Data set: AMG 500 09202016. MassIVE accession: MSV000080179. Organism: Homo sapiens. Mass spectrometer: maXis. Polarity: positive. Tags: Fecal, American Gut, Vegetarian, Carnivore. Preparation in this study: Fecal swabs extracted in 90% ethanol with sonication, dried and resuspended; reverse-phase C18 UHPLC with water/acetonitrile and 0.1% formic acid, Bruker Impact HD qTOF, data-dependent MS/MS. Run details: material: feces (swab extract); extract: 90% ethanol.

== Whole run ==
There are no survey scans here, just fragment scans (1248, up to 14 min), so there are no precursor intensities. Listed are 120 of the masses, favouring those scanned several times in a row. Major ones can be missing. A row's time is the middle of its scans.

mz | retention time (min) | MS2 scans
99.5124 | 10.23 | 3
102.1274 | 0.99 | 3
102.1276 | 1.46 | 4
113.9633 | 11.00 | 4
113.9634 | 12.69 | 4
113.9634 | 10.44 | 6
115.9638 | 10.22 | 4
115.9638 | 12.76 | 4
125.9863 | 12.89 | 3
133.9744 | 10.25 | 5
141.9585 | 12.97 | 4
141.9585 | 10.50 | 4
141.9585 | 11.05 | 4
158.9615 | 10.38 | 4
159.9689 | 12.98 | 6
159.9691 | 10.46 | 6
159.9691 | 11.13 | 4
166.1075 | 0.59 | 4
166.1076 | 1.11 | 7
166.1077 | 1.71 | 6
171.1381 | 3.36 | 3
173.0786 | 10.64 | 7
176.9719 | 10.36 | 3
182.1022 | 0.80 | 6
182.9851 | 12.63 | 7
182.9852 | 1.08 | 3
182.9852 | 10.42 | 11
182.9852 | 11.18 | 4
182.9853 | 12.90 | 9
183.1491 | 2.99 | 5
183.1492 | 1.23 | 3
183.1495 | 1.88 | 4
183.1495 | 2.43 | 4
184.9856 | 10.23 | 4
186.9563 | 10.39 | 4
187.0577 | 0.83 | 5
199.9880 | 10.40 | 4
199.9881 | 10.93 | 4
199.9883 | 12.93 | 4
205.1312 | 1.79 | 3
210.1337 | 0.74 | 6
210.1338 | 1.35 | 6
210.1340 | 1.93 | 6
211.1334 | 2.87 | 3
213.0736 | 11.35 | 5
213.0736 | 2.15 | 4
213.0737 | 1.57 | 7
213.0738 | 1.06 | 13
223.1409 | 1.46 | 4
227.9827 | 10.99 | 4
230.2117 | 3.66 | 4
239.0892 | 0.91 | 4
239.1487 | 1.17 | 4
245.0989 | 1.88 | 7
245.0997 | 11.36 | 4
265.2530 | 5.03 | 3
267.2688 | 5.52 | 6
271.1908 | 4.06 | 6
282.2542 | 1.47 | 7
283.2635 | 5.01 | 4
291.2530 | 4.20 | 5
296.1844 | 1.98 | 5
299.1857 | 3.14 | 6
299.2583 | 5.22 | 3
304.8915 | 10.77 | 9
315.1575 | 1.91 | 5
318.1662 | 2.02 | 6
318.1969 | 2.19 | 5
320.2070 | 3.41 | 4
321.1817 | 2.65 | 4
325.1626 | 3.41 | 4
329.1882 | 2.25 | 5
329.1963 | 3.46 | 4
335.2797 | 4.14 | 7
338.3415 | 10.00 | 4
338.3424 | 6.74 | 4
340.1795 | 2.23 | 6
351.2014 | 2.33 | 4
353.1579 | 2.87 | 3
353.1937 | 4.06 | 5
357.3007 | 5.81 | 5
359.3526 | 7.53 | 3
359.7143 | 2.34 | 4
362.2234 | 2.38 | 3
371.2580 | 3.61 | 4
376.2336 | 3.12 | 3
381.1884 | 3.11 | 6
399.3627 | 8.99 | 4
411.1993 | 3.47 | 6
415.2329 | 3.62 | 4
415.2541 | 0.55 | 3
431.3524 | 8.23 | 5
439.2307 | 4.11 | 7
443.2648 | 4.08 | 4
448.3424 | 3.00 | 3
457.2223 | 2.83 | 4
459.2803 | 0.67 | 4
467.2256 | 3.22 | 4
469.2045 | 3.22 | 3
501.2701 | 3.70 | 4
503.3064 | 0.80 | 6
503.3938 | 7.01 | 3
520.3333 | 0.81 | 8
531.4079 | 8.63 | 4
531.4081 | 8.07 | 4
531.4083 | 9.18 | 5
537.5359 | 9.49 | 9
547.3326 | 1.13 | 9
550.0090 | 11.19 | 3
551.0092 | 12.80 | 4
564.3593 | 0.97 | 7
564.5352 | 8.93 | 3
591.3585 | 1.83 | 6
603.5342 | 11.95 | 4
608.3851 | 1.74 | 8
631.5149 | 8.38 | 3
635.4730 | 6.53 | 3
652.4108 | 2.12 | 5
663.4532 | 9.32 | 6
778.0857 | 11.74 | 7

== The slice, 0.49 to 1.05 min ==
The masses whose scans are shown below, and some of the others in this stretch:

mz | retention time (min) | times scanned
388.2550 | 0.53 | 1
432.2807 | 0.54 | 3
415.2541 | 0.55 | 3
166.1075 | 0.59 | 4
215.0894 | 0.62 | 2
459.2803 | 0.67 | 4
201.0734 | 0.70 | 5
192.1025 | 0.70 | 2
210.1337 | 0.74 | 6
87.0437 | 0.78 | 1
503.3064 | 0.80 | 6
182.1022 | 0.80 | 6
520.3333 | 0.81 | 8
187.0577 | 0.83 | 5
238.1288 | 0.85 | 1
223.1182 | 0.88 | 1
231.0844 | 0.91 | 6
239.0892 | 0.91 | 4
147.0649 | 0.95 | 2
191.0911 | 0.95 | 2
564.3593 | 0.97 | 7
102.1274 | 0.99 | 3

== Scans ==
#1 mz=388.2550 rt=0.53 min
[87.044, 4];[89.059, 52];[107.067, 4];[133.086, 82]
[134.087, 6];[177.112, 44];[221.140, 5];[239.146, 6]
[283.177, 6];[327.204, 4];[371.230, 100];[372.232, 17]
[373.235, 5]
Composition C16H38NO9+; not identified further. (p = 0.99). Likely class: Organooxygen compounds.
Fragment ions:
  177.112: C8H17O4+
  133.086: C6H13O3+
  89.059: C4H9O2+

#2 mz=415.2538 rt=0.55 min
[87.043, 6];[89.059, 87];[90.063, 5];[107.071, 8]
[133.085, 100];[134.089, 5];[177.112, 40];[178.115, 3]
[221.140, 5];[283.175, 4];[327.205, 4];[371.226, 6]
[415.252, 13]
Level 2: Nonaethylene glycol | C18H38O10 | [M+H]+ | OCCOCCOCCOCCOCCOCCOCCOCCOCCO. Compound class: Organooxygen compounds.
Fragment ions:
  415.252: precursor
  283.175: C12H27O7+
  177.112: C8H17O4+
  133.085: C6H13O3+
  107.071: C4H11O3+
  89.059: C4H9O2+
  87.043: C4H7O2+

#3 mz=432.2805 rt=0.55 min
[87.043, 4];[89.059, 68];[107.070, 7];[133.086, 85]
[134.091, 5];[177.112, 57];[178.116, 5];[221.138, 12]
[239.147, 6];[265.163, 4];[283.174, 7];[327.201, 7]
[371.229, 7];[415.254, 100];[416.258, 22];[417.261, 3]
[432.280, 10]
Appears at about the same time as scan 2, and the two masses fit one molecule, C18H38O10, as [M+H]+ there and [M+NH4]+ here. Likely Nonaethylene glycol, OCCOCCOCCOCCOCCOCCOCCOCCOCCO (C18H38O10, [M+NH4]+). (p = 0.87). Likely class: Organooxygen compounds.
Structure candidates for C18H38O10 [M+NH4]+, most likely first:
  Nonaethylene glycol, OCCOCCOCCOCCOCCOCCOCCOCCOCCO, p=0.87
  other, p=0.13
Fragment ions:
  432.280: precursor
  415.254: C18H39O10+
  327.201: C14H31O8+
  283.174: C12H27O7+
  221.138: C10H21O5+
  177.112: C8H17O4+
  133.086: C6H13O3+
  107.070: C4H11O3+
  89.059: C4H9O2+

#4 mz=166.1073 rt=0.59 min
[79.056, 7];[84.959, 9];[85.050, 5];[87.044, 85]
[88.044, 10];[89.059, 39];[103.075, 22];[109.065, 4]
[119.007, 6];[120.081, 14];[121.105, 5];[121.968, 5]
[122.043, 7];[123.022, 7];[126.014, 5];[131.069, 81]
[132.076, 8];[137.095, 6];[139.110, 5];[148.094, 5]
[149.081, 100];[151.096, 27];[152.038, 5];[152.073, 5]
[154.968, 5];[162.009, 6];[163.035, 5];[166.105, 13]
Ion formula probably C6H16NO4+. The call may need more than this one scan. (p = 0.84).
Structure candidates for C6H12O4 [M+NH4]+, most likely first:
  2-[2-(2-hydroxyethoxy)ethoxy]acetaldehyde, O=CCOCCOCCO, p=0.29
  C=C(OCCO)OCCO (in silico), p=0.04
  other, p=0.67
Fragment ions:
  149.081: C6H13O4+
  103.075: C5H11O2+
  89.059: C4H9O2+
  87.044: C4H7O2+

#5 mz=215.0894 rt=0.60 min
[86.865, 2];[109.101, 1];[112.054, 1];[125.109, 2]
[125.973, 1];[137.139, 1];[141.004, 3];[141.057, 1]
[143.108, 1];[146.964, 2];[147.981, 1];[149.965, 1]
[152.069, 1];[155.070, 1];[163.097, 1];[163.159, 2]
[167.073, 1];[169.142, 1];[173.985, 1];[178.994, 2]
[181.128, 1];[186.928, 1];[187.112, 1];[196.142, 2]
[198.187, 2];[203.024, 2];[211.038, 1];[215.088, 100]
Low-mass fragments fit 163.097 C8H11N4+.

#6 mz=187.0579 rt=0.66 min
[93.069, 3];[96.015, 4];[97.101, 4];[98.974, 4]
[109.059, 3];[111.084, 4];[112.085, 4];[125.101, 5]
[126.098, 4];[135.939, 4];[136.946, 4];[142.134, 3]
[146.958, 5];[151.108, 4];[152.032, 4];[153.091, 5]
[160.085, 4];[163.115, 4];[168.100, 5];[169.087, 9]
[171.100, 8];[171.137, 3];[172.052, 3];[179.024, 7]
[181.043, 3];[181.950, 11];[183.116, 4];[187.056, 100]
Ion formula probably C6H12NaO5+. Another ion of the same compound would help confirm this.

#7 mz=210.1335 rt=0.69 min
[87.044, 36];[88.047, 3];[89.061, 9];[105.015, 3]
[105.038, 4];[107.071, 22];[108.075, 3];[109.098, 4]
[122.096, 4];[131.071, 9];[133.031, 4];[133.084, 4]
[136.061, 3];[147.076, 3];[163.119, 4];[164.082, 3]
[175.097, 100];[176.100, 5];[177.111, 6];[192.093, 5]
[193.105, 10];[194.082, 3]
Ion formula probably C8H20NO5+. The call may need more than this one scan.

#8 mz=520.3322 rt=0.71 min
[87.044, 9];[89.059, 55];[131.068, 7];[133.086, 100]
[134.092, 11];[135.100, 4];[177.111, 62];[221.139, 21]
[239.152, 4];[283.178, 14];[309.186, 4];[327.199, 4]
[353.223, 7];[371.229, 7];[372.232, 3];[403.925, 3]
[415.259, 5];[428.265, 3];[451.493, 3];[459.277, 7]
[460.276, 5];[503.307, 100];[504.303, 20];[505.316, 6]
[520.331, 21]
Likely undecaethylene glycol, OCCOCCOCCOCCOCCOCCOCCOCCOCCOCCOCCO (C22H46O12, [M+NH4]+). (p = 0.84). Likely class: Organooxygen compounds.
Structure candidates for C22H46O12 [M+NH4]+, most likely first:
  undecaethylene glycol, OCCOCCOCCOCCOCCOCCOCCOCCOCCOCCOCCO, p=0.84
  other, p=0.16
Fragment ions:
  520.331: precursor
  503.307: C22H47O12+
  460.276: C19H42NO11+
  283.178: C15H25NO4+•
  221.139: C10H21O5+
  177.111: C8H17O4+
  133.086: C6H13O3+
  89.059: C4H9O2+
  87.044: C4H7O2+

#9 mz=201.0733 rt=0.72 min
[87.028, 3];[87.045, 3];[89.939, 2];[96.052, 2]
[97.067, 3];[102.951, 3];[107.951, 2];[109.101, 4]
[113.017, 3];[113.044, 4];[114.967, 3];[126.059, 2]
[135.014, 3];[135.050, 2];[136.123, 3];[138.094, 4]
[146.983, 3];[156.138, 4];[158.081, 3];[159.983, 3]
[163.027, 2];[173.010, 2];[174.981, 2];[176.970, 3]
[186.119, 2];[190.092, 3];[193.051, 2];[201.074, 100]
Likely inorganic or metal-containing ion. This scan alone may not settle the call. (p = 0.78)

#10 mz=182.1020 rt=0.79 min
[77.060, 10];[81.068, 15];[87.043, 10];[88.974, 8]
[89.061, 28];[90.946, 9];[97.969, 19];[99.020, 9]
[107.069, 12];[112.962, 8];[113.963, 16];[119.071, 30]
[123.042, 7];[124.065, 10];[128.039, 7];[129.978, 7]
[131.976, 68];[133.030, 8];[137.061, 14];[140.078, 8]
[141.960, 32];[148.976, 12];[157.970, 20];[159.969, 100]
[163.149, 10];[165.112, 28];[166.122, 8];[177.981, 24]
Ion formula probably C6H16NO5+. This scan alone may not settle the call. Much of the strong signal is not assigned to this ion.

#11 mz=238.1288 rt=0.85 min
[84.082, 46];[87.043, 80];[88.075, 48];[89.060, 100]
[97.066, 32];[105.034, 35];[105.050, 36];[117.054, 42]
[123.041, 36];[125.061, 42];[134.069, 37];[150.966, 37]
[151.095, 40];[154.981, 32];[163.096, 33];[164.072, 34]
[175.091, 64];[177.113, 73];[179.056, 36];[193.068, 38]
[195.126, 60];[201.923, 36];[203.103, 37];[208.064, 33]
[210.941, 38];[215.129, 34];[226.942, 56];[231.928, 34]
Ion formula probably C9H20NO6+. Much of the strong signal is not assigned to this ion.

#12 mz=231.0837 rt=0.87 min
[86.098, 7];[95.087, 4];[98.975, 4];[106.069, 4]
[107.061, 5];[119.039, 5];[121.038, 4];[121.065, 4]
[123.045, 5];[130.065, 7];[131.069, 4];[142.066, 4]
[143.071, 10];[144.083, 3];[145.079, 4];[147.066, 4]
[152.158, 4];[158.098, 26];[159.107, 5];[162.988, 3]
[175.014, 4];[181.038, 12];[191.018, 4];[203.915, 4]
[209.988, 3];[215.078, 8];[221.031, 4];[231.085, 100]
Low-mass fragments fit 147.066 C6H11O4+, 121.065 C8H9O+, 107.061 C6H7N2+.

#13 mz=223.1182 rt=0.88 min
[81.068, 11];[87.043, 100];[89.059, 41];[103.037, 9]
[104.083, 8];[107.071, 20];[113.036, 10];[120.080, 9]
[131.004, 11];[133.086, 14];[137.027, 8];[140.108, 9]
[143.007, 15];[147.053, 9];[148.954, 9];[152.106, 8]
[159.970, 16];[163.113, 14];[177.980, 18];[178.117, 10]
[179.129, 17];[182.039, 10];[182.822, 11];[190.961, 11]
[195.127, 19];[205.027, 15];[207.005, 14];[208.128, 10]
Mass differences fit CO2 to 179.129. Low-mass fragments fit 133.086 C6H13O3+.

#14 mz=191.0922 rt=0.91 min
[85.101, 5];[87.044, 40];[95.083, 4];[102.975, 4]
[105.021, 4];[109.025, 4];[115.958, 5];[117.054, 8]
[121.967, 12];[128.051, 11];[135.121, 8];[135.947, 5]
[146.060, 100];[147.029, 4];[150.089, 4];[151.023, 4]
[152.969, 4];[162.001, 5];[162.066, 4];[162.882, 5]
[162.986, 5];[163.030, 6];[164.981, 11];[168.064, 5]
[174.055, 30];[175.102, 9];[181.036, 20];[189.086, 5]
Low-mass fragments fit 117.054 C5H9O3+, 87.044 C4H7O2+.

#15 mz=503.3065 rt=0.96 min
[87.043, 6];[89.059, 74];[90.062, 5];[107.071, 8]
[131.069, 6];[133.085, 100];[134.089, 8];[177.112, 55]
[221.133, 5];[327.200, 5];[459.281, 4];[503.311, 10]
This mass peaks at the same time as that of scan 8, and together they fit one molecule, C22H46O12, as [M+NH4]+ there and [M+H]+ here. [M+H]+ of undecaethylene glycol (C22H46O12); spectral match. OCCOCCOCCOCCOCCOCCOCCOCCOCCOCCOCCO. Belongs to Organooxygen compounds.
Fragment ions:
  503.311: precursor
  459.281: C20H43O11+
  327.200: C14H31O8+
  177.112: C8H17O4+
  133.085: C6H13O3+
  131.069: C6H11O3+
  107.071: C4H11O3+
  89.059: C4H9O2+

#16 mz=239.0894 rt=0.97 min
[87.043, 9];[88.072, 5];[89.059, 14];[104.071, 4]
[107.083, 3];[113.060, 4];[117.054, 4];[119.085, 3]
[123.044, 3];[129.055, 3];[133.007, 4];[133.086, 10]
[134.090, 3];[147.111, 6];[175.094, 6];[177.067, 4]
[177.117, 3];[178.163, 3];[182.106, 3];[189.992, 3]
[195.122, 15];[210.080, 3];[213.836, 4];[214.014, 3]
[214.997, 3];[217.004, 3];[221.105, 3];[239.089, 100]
Ion formula probably C10H16NaO5+. Another ion of the same compound would help confirm this.

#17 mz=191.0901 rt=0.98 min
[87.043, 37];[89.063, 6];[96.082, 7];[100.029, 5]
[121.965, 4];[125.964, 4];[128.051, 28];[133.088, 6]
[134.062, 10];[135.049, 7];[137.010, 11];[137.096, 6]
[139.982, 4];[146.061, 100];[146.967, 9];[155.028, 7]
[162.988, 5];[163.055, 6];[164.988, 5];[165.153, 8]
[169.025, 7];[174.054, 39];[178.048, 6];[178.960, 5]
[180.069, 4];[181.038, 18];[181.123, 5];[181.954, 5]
Low-mass fragments fit 137.096 C9H13O+.

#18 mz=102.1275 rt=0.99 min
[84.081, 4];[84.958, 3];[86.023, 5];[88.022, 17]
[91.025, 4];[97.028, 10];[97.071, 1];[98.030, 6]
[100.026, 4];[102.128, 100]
Ion formula probably C6H16N+.

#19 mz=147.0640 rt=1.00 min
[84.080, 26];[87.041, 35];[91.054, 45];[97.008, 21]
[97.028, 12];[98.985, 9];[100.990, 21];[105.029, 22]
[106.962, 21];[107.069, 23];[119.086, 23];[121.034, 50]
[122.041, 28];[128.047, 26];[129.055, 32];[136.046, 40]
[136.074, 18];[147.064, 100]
Low-mass fragments fit 129.055 C6H9O3+.

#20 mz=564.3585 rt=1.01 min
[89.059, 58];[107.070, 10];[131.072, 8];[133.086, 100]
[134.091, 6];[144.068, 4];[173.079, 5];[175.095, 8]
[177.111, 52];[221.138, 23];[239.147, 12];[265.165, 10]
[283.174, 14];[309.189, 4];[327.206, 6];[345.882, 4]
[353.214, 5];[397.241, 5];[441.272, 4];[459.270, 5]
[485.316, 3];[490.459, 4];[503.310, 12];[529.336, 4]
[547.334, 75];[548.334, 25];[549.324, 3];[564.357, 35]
Likely dodecaethylene glycol, OCCOCCOCCOCCOCCOCCOCCOCCOCCOCCOCCOCCO (C24H50O13, [M+NH4]+). This scan alone may not settle the call. (p = 0.78).
Structure candidates for C24H50O13 [M+NH4]+, most likely first:
  dodecaethylene glycol, OCCOCCOCCOCCOCCOCCOCCOCCOCCOCCOCCOCCO, p=0.78
  other, p=0.22
Fragment ions:
  564.357: precursor
  547.334: C24H51O13+
  283.174: C12H27O7+
  265.165: C12H25O6+
  221.138: C10H21O5+
  177.111: C8H17O4+
  133.086: C6H13O3+
  107.070: C4H11O3+
  89.059: C4H9O2+

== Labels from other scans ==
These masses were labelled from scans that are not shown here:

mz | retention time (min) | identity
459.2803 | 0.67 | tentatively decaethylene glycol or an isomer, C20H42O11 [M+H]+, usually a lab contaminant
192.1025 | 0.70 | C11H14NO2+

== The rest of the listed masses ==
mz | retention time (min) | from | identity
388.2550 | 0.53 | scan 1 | C16H38NO9+
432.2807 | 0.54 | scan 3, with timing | probably [M+NH4]+ of the molecule that gives 415.2541 (putatively Nonaethylene glycol), usually a lab contaminant
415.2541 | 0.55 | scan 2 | putatively Nonaethylene glycol, C18H38O10 [M+H]+, usually a lab contaminant
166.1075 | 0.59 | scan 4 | tentatively C6H16NO4+
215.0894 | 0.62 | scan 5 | unknown
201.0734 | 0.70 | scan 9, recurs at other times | probably an inorganic or metal-containing ion (perhaps background, or a peak's tail)
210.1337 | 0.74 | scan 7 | tentatively C8H20NO5+
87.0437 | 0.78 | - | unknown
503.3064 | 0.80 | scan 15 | putatively undecaethylene glycol, C22H46O12 [M+H]+, usually a lab contaminant
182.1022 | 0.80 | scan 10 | tentatively C6H16NO5+ (the spectrum may be mixed)
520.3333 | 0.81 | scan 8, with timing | probably [M+NH4]+ of the molecule that gives 503.3064 (putatively undecaethylene glycol), usually a lab contaminant
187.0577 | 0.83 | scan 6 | tentatively C6H12NaO5+
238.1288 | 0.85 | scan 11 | tentatively C9H20NO6+ (the spectrum may be mixed)
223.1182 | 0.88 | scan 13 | unknown
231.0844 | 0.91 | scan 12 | unknown
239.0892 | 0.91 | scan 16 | tentatively C10H16NaO5+
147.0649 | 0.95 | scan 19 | unknown
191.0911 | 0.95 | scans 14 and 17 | unknown
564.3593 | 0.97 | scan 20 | likely dodecaethylene glycol, C24H50O13 [M+NH4]+, usually a lab contaminant
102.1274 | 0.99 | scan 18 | tentatively C6H16N+

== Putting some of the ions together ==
- At 0.55 min, 2 masses probably come from one molecule, putatively Nonaethylene glycol (C18H38O10), usually a lab contaminant: 415.2541 [M+H]+ and 432.2807 [M+NH4]+.
- At 0.80 min, 2 masses probably come from one molecule, putatively undecaethylene glycol (C22H46O12), usually a lab contaminant: 503.3064 [M+H]+ and 520.3333 [M+NH4]+.